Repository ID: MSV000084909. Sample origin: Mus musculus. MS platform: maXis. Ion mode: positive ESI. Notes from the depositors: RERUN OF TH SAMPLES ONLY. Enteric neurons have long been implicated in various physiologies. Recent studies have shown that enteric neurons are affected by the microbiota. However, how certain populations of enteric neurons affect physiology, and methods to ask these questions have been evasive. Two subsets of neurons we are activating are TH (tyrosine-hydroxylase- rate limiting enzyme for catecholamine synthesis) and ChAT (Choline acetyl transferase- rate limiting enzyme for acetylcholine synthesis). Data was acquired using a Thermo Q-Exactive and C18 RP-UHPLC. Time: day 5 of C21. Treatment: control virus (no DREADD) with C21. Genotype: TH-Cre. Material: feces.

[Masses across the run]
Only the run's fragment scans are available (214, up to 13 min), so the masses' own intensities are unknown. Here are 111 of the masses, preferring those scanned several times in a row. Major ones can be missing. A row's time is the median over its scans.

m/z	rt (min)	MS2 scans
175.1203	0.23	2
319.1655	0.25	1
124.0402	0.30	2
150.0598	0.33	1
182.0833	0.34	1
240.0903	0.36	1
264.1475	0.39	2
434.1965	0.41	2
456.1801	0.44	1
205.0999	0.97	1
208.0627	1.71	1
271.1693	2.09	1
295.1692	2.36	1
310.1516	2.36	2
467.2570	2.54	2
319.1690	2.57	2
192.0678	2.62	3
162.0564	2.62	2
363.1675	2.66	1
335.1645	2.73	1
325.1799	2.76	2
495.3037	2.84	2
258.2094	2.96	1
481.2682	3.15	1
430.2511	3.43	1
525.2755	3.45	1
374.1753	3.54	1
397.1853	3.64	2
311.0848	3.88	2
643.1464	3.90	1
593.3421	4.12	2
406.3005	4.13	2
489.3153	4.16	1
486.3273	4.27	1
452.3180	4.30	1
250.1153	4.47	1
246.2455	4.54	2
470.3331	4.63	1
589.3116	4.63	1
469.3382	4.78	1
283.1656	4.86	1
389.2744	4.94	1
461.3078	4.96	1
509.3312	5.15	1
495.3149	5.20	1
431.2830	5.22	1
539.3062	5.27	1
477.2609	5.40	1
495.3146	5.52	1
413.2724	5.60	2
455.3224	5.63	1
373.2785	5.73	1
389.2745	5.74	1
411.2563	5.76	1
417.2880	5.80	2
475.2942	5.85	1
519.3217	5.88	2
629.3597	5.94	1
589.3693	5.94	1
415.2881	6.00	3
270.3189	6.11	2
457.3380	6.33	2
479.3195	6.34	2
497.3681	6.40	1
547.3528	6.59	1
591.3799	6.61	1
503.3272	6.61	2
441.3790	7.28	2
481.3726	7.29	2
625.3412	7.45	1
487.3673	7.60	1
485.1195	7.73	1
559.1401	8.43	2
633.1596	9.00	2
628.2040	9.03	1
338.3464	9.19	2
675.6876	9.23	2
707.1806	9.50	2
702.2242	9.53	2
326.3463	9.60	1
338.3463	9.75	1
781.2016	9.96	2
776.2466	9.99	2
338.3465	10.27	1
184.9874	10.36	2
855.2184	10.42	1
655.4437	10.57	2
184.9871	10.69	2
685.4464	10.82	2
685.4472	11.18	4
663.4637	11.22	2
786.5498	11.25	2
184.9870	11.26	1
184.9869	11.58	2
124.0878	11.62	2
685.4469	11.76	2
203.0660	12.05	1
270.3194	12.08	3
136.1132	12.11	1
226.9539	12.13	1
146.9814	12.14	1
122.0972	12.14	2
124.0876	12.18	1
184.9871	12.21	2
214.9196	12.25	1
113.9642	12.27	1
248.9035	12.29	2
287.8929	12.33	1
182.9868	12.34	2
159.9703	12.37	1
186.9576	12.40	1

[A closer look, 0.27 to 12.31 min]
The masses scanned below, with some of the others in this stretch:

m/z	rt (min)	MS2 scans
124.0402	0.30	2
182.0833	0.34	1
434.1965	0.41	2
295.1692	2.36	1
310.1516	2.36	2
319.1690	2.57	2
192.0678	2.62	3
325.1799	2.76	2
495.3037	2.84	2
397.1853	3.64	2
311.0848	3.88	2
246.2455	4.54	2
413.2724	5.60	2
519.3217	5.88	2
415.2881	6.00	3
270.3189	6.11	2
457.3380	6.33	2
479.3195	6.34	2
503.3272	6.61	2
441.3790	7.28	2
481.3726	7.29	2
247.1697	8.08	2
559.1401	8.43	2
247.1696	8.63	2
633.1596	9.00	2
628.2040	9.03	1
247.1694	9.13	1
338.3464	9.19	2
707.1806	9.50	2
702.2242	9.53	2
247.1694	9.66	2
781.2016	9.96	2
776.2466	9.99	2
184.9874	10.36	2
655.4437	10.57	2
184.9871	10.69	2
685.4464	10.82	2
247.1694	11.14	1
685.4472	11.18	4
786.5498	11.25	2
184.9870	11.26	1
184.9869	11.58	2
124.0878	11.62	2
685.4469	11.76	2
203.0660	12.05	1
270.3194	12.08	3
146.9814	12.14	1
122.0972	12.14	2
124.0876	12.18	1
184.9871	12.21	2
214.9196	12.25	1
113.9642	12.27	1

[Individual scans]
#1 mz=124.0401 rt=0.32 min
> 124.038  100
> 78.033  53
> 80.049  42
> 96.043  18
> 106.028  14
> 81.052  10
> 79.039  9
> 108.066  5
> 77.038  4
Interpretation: Likely nicotinic acid, O=C(O)c1cccnc1 (C6H5NO2, [M+H]+). Likely class: Pyridines and derivatives.
Possible structures for C6H5NO2 [M+H]+ (probability):
  nicotinic acid, O=C(O)c1cccnc1 (0.89)
  other (0.11)
Assigned peaks:
  124.038 C6H6NO2+ precursor
  106.028 C6H4NO+ loss of H2O
  96.043 C5H6NO+ loss of CO
  80.049 C5H6N+ loss of CO2
  78.033 C5H4N+ loss of CH2O2

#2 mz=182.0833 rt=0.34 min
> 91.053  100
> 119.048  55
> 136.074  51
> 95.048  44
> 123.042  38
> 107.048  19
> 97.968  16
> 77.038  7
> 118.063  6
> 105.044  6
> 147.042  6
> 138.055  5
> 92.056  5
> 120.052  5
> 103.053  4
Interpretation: Likely Tyrosine, NC(Cc1ccc(O)cc1)C(=O)O (C9H11NO3, [M+H]+). Likely class: Carboxylic acids and derivatives.
Possible structures for C9H11NO3 [M+H]+ (probability):
  Tyrosine, NC(Cc1ccc(O)cc1)C(=O)O (0.88)
  other (0.12)
Assigned peaks:
  147.042 C9H7O2+ loss of H2O + NH3
  138.055 C7H8NO2+ loss of C2H4O
  136.074 C8H10NO+ tyrosine immonium
  123.042 C7H7O2+ loss of C2H5NO
  119.048 C8H7O+ loss of CH5NO2
  107.048 C7H7O+ hydroxybenzyl
  103.053 C8H7+ loss of CH5NO3
  95.048 C6H7O+ from *c1ccc(O)cc1
  91.053 C7H7+ benzyl/tropylium
  77.038 C6H5+ phenyl

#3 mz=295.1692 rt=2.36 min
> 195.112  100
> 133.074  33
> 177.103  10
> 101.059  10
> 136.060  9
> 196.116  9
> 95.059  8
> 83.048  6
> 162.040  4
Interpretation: Best ion formula, uncertain: C15H23N2O4+.
Assigned peaks:
  195.112 C10H15N2O2+
  177.103 C10H13N2O+
  136.060 C4H10NO4+
  133.074 C8H9N2+
  101.059 C5H9O2+
  95.059 C5H7N2+
  83.048 C5H7O+

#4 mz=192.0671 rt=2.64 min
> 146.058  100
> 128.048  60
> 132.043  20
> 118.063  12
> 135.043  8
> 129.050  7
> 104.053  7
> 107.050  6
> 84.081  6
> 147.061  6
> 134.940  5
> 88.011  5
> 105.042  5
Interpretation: Tentatively (2-oxo-2,3-dihydro-1H-indol-3-yl)acetic acid, O=C(O)CC1C(O)=Nc2ccccc21 (C10H9NO3, [M+H]+). A better scan would help confirm this.
Possible structures for C10H9NO3 [M+H]+ (probability):
  (2-oxo-2,3-dihydro-1H-indol-3-yl)acetic acid, O=C(O)CC1C(O)=Nc2ccccc21 (0.69)
  other (0.31)
Assigned peaks:
  146.058 C9H8NO+ loss of CH2O2
  135.043 C8H7O2+ loss of C2H3NO
  132.043 C8H6NO+ loss of C2H4O2
  128.048 C9H6N+ loss of CH2O2 + H2O
  118.063 C8H8N+ loss of C2H2O3
  107.050 C7H7O+ loss of C3H3NO2

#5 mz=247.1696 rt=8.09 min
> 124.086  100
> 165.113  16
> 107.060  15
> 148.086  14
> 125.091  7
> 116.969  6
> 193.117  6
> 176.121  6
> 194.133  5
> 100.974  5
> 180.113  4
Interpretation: Best ion formula, uncertain: C12H19N6+.
Assigned peaks:
  193.117 C8H13N6+ loss of C4H6
  165.113 C8H13N4+ loss of C4H6N2
  148.086 C8H10N3+ loss of C4H9N3
  124.086 C6H10N3+
  107.060 C6H7N2+

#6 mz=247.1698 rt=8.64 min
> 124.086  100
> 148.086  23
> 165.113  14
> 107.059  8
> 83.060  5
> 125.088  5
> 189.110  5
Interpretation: Best ion formula, uncertain: C12H19N6+.
Assigned peaks:
  165.113 C8H13N4+ loss of C4H6N2
  148.086 C8H10N3+ loss of C4H9N3
  124.086 C6H10N3+
  107.059 C6H7N2+
  83.060 C4H7N2+

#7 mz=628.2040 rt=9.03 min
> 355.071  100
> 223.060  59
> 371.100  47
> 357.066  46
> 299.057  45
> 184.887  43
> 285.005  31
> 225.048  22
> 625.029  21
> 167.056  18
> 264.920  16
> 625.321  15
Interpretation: Reads as siloxane background ion.

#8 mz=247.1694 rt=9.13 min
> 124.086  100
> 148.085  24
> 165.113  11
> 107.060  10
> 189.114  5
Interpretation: Best ion formula, uncertain: C12H19N6+.
Assigned peaks:
  189.114 C10H13N4+ loss of C2H6N2
  165.113 C8H13N4+ loss of C4H6N2
  148.085 C8H10N3+ loss of C4H9N3
  124.086 C6H10N3+
  107.060 C6H7N2+

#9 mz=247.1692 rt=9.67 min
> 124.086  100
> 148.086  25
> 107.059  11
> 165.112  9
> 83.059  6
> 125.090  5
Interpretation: Best ion formula, uncertain: C12H19N6+.
Assigned peaks:
  165.112 C8H13N4+ loss of C4H6N2
  148.086 C8H10N3+ loss of C4H9N3
  124.086 C6H10N3+
  107.059 C6H7N2+
  83.059 C4H7N2+

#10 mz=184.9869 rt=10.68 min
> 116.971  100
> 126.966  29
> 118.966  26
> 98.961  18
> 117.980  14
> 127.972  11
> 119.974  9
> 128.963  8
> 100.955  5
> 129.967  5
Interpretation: Reads as inorganic or metal-containing ion.

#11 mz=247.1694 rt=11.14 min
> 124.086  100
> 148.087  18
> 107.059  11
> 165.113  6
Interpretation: Best ion formula, uncertain: C12H19N6+.
Assigned peaks:
  165.113 C8H13N4+ loss of C4H6N2
  148.087 C8H10N3+ loss of C4H9N3
  124.086 C6H10N3+
  107.059 C6H7N2+

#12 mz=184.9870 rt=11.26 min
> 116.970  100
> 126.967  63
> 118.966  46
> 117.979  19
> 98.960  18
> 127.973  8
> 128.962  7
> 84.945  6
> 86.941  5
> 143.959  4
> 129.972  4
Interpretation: Reads as inorganic or metal-containing ion.

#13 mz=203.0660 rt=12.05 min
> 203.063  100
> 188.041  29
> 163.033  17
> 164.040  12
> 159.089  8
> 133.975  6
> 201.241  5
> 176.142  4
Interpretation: Ion C11H11N2S+, likely [M+H]+ of C11H10N2S; structure open. Likely class: Benzimidazoles.
Possible structures (probability):
  1,6-dimethyl-[1,3]thiazolo[3,2-a]benzimidazole, Cc1ccc2c(c1)nc1scc(C)n12 as [M+H]+ (0.27)
  1,4-dimethyl-[1,3]thiazolo[3,2-a]benzimidazol-4-ium, Cc1csc2n1c1ccccc1[n+]2C as [M]+ (0.15)
  Cc1ccc2nc3scc(C)n3c2c1 as [M+H]+ (in silico) (0.10)
  other (0.48)
Assigned peaks:
  203.063 C11H11N2S+ precursor
  163.033 C8H7N2S+ loss of C3H4
  159.089 C10H11N2+ loss of CS

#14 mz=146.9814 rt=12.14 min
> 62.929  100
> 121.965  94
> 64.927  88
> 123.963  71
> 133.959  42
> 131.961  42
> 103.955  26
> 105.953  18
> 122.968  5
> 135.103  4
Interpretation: Reads as inorganic or metal-containing ion.

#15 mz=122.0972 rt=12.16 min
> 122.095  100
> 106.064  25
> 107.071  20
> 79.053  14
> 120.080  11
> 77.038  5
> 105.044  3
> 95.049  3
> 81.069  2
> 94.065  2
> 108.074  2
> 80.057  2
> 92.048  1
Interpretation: Ion C8H12N+, likely [M+H]+ of C8H11N; structure open.
Possible structures for C8H11N [M+H]+ (probability):
  2,4,6-Trimethylpyridine, Cc1cc(C)nc(C)c1 (0.21)
  3,5-Xylidine, Cc1cc(C)cc(N)c1 (0.04)
  2,3-Xylidine, Cc1cccc(N)c1C (0.03)
  2,4-Dimethylaniline, Cc1ccc(N)c(C)c1 (0.03)
  other (0.69)
Assigned peaks:
  122.095 C8H12N+ precursor
  106.064 C7H8N+ loss of CH4
  94.065 C6H8N+ loss of C2H4
  92.048 C6H6N+ loss of C2H6
  81.069 C6H9+ loss of C2H3N
  79.053 C6H7+ loss of C2H5N
  77.038 C6H5+ loss of C2H7N

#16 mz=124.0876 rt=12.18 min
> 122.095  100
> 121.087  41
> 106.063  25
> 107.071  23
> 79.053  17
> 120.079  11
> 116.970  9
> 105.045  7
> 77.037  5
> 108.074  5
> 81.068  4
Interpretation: Best ion formula, uncertain: C6H10N3+. A better scan would help confirm this. Some main peaks are unassigned, so the spectrum may be mixed.

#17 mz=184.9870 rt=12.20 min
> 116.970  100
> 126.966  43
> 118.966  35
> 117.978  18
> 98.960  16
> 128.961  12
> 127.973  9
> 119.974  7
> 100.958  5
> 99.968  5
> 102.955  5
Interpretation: Reads as inorganic or metal-containing ion.

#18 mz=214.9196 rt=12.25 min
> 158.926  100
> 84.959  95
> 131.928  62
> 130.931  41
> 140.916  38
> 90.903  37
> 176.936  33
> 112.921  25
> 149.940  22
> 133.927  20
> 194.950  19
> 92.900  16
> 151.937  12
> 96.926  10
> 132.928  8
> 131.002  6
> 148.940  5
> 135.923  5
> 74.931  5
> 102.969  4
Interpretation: Reads as inorganic or metal-containing ion.

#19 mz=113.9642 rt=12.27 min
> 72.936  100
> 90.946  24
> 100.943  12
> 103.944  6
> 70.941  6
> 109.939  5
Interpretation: Reads as inorganic or metal-containing ion.

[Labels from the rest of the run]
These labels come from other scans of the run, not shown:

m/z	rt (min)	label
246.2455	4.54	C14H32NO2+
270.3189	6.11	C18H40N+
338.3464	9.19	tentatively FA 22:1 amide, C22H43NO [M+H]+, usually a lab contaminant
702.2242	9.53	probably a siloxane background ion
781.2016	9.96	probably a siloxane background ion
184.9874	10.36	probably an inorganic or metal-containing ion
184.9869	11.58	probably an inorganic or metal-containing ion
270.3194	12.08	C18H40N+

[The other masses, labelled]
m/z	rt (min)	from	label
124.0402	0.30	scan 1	likely nicotinic acid, C6H5NO2 [M+H]+
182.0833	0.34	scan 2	likely Tyrosine, C9H11NO3 [M+H]+
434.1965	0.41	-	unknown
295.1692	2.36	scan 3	tentatively C15H23N2O4+
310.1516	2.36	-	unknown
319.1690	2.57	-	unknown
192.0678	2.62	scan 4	tentatively (2-oxo-2,3-dihydro-1H-indol-3-yl)acetic acid, C10H9NO3 [M+H]+
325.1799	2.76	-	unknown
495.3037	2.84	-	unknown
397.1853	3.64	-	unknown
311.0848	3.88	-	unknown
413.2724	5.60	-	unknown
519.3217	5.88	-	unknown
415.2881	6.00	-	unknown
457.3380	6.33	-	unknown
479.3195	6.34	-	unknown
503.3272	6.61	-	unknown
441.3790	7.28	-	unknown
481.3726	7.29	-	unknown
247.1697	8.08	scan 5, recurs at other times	tentatively C12H19N6+ (perhaps background, or a peak's tail)
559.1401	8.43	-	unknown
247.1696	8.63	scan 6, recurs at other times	tentatively C12H19N6+ (perhaps background, or a peak's tail)
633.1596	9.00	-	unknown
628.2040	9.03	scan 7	probably a siloxane background ion
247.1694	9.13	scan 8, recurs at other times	tentatively C12H19N6+ (perhaps background, or a peak's tail)
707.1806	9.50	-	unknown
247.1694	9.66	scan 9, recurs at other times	tentatively C12H19N6+ (perhaps background, or a peak's tail)
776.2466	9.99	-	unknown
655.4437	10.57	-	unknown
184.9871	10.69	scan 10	probably an inorganic or metal-containing ion
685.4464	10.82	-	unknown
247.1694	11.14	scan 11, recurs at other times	tentatively C12H19N6+ (perhaps background, or a peak's tail)
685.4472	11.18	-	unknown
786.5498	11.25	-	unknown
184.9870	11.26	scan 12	probably an inorganic or metal-containing ion
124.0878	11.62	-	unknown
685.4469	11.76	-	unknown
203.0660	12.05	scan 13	probably C11H10N2S [M+H]+
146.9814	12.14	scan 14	probably an inorganic or metal-containing ion
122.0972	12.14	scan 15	probably C8H11N [M+H]+
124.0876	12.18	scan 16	tentatively C6H10N3+ (the spectrum may be mixed)
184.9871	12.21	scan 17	probably an inorganic or metal-containing ion
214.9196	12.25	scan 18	probably an inorganic or metal-containing ion
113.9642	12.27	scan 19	probably an inorganic or metal-containing ion